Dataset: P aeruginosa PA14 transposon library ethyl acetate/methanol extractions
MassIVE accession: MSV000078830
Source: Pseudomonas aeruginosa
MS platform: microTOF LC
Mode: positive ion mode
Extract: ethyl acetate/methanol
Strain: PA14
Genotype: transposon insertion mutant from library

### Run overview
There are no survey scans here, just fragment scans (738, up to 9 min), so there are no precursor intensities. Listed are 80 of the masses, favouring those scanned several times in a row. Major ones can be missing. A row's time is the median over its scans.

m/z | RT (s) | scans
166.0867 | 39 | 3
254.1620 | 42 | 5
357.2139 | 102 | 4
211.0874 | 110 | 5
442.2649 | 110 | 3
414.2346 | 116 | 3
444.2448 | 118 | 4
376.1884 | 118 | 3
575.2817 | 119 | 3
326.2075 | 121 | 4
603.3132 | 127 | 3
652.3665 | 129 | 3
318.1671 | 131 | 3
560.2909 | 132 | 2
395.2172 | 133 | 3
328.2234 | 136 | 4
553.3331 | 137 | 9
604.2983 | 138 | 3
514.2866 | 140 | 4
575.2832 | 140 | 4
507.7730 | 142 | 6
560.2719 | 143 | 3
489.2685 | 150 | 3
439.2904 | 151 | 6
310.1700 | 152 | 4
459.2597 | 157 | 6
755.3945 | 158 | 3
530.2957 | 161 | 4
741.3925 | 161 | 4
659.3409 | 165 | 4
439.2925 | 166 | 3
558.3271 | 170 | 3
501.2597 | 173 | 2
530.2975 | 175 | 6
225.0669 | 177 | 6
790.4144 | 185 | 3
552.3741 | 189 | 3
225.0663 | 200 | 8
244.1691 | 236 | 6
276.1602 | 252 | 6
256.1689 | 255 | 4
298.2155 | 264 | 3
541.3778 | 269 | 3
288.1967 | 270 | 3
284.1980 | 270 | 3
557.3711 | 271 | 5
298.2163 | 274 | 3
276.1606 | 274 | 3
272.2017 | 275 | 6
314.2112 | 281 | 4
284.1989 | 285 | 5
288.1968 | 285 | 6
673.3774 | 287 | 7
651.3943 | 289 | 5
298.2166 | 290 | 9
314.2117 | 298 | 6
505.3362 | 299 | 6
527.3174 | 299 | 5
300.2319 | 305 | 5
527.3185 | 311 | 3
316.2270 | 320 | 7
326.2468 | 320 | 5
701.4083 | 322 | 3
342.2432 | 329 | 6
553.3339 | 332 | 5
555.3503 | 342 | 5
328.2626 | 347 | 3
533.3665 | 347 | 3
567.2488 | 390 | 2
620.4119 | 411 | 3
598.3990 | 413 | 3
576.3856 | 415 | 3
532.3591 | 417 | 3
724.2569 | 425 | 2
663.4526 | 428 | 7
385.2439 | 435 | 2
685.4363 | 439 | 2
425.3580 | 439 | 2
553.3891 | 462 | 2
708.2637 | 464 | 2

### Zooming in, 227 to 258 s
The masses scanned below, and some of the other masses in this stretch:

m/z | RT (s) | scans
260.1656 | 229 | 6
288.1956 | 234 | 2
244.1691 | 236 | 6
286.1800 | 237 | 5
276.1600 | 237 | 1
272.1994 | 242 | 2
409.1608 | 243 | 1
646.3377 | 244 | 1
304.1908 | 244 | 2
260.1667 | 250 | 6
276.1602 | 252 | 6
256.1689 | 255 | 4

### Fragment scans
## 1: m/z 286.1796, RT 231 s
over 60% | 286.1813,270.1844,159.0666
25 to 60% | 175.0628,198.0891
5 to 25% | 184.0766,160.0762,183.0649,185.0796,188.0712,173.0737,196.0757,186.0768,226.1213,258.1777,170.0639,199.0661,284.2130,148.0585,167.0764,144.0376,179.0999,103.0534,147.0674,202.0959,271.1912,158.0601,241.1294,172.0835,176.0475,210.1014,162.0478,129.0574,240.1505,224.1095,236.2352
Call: Tentative composition C18H24NO2+.
Chance of each structure for C18H23NO2 [M+H]+:
  1-hydroxy-2-(non-1-en-1-yl)quinolin-4-one, CCCCCCCC=Cc1cc(=O)c2ccccc2n1O (7%)
  CC12CCC3c4cc(N)c(O)cc4CCC3C1CCC2=O (3%)
  other (90%)
Fragment ions:
  286.1813: C18H24NO2+ precursor
  226.1213: C15H16NO+ (C3H8O lost)
  224.1095: C15H14NO+
  198.0891: C13H12NO+ (C5H12O lost)
  188.0712: C11H10NO2+ (C7H14 lost)
  184.0766: C12H10NO+
  160.0762: C10H10NO+
  158.0601: C10H8NO+
  103.0534: C8H7+

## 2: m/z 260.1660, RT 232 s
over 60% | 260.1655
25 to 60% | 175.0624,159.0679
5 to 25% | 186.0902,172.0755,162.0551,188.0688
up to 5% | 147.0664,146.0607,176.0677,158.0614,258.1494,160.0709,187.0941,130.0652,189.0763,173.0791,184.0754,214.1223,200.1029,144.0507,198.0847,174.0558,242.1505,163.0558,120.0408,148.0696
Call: Probably not a sample metabolite as such: calcium adduct ion, CaC15H26N+.

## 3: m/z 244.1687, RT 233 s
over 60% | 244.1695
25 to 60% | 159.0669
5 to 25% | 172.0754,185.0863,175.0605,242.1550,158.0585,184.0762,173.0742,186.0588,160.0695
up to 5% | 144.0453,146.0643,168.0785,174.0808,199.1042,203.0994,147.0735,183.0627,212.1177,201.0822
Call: C16H21NO, seen as [M+H]+; assigned to HHQ, CCCCCCCc1cc(=O)c2ccccc2[nH]1.

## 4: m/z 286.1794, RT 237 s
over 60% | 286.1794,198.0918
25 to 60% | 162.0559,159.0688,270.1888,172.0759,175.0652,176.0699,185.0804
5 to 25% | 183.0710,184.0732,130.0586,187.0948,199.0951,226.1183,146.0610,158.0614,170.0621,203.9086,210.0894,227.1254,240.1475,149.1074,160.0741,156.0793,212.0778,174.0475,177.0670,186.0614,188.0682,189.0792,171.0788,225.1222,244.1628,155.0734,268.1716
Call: Likely formula C18H23NO2 ([M+H]+, ion C18H24NO2+).

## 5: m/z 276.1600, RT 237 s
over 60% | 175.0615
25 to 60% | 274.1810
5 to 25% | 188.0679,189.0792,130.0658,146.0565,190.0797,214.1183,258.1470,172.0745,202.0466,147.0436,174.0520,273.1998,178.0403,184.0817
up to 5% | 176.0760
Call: Likely formula C16H21NO3 ([M+H]+, ion C16H22NO3+).
Chance of each structure for C16H21NO3 [M+H]+:
  3-hydroxy-2-(7-hydroxyheptyl)-1H-quinolin-4-one, OCCCCCCCc1nc2ccccc2c(O)c1O (in silico) (8%)
  3-hydroxy-2-(1-hydroxyheptyl)-1H-quinolin-4-one, CCCCCCC(O)c1[nH]c2ccccc2c(=O)c1O (3%)
  CCCC(O)CCCc1nc2ccccc2c(O)c1O (in silico) (3%)
  other (86%)
Fragment ions:
  258.1470: C16H20NO2+ (H2O lost)
  172.0745: C11H10NO+
  147.0436: C9H7O2+
  130.0658: C9H8N+

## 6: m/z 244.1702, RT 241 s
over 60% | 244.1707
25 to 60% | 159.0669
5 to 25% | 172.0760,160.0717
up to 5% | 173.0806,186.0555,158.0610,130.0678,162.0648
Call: Likely formula C16H21NO ([M+H]+, ion C16H22NO+). A better scan would help confirm this.
Fragment ions:
  244.1707: C16H22NO+ precursor
  172.0760: C11H10NO+ (C5H12 lost)
  158.0610: C10H8NO+ (C6H14 lost)

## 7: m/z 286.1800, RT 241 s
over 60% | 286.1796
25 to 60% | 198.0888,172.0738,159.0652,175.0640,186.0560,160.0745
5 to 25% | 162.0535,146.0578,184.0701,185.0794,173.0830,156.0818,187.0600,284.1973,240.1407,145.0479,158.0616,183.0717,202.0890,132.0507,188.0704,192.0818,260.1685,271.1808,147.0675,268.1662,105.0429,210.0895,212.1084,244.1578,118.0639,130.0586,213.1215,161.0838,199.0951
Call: The ion is C18H24NO2+.

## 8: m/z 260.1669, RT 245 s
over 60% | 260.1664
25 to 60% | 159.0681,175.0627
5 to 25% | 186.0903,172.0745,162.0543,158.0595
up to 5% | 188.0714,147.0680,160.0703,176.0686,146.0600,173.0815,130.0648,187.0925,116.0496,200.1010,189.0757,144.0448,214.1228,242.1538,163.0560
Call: Probably not a sample metabolite as such: calcium adduct ion, CaC15H26N+.

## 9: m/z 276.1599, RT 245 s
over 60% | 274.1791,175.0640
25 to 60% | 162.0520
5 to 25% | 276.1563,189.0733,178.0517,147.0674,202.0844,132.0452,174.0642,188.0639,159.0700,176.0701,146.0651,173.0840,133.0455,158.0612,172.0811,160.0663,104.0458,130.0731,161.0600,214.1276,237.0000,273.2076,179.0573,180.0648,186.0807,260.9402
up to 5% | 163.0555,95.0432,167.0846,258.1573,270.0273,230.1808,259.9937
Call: Tentative composition C16H22NO3+.

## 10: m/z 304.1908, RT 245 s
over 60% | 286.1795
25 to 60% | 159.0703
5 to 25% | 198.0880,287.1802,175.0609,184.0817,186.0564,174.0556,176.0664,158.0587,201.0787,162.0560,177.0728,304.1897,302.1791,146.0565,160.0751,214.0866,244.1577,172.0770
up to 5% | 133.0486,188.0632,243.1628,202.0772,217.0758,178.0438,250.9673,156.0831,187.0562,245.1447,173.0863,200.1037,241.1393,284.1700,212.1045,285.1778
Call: Tentative composition C18H26NO3+. A better scan would help confirm this.
Fragment ions:
  304.1897: C18H26NO3+ precursor
  286.1795: C18H24NO2+ (H2O lost)
  174.0556: C10H8NO2+
  172.0770: C11H10NO+
  162.0560: C9H8NO2+
  158.0587: C10H8NO+

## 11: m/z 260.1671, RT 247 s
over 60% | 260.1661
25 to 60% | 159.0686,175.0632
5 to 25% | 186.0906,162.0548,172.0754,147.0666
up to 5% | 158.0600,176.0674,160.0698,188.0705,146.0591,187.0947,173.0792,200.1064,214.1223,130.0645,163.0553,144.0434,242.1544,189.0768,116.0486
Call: Probably not a sample metabolite as such: calcium adduct ion, CaC15H26N+.

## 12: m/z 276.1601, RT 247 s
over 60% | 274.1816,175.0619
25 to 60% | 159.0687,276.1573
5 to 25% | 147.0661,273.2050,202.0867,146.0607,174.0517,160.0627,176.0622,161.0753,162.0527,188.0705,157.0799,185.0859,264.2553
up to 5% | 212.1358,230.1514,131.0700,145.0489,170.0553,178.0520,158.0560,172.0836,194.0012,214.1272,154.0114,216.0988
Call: Likely formula C16H21NO3 ([M+H]+, ion C16H22NO3+). Class: Quinolines and derivatives. A better scan would help confirm this.
Chance of each structure:
  2-heptyl-1,3-dihydroxyquinolin-4-one, CCCCCCCc1c(O)c(=O)c2ccccc2n1O as [M+H]+ (11%)
  1-hydroxy-2-(7-hydroxyheptyl)quinolin-1-ium-4-ol, OCCCCCCCc1cc(O)c2ccccc2[n+]1O as [M+H]+ (9%)
  3-hydroxy-2-(7-hydroxyheptyl)-1H-quinolin-4-one, OCCCCCCCc1nc2ccccc2c(O)c1O as [M+H]+ (in silico) (9%)
  other (71%)
Fragment ions:
  276.1573: C16H22NO3+ precursor
  230.1514: C15H20NO+ (CH2O2 lost)
  202.0867: C12H12NO2+ (C4H10O lost)
  188.0705: C11H10NO2+ (C5H12O lost)
  178.0520: C9H8NO3+ (C7H14 lost)
  146.0607: C9H8NO+
  131.0700: C6H11O3+

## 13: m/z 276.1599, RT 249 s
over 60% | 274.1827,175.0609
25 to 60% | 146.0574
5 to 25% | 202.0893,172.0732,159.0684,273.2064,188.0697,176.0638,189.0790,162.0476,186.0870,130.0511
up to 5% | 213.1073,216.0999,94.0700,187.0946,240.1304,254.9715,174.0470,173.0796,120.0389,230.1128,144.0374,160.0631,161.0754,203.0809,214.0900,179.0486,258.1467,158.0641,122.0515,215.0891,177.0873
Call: Likely formula C16H21NO3 ([M+H]+, ion C16H22NO3+). Some main peaks are unassigned, so the spectrum may be mixed.

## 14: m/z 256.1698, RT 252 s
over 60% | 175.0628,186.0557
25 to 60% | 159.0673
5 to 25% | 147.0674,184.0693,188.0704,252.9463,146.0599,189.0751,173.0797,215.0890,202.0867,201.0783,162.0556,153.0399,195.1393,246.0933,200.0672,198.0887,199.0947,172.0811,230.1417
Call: Tentative composition C17H22NO+. Possibly formed in the source. Some main peaks are unassigned, so the spectrum may be mixed.

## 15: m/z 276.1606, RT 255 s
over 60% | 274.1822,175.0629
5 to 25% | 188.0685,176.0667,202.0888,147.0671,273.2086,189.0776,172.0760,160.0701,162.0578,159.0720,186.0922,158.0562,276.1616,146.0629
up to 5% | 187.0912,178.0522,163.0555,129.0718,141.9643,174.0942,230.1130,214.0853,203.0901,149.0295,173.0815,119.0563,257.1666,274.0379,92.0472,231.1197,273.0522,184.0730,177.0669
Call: The ion is C16H22NO3+. A better scan would help confirm this.

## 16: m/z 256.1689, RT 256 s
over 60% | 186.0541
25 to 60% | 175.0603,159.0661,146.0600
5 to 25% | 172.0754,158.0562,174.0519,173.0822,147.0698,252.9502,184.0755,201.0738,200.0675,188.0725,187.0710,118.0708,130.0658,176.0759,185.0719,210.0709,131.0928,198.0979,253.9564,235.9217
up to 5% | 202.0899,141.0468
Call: Probably not a sample metabolite as such: calcium adduct ion, CaC13H28O2+. Possibly formed in the source.

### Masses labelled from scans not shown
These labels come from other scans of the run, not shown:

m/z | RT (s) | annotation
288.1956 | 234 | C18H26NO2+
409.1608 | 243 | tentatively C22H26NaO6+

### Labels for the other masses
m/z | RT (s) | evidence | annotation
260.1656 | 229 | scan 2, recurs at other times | probably a calcium adduct ion (perhaps background, or a peak's tail)
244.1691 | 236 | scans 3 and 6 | likely HHQ, C16H21NO [M+H]+
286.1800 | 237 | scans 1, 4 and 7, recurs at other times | probably C18H23NO2 [M+H]+ (perhaps background, or a peak's tail)
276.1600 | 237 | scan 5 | probably C16H21NO3 [M+H]+
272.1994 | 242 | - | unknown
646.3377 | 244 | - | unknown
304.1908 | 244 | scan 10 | tentatively C18H26NO3+
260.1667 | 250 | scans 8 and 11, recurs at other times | probably a calcium adduct ion (perhaps background, or a peak's tail)
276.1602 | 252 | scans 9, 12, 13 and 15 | probably C16H21NO3 [M+H]+
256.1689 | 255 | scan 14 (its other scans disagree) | tentatively C17H22NO+ (the spectrum may be mixed)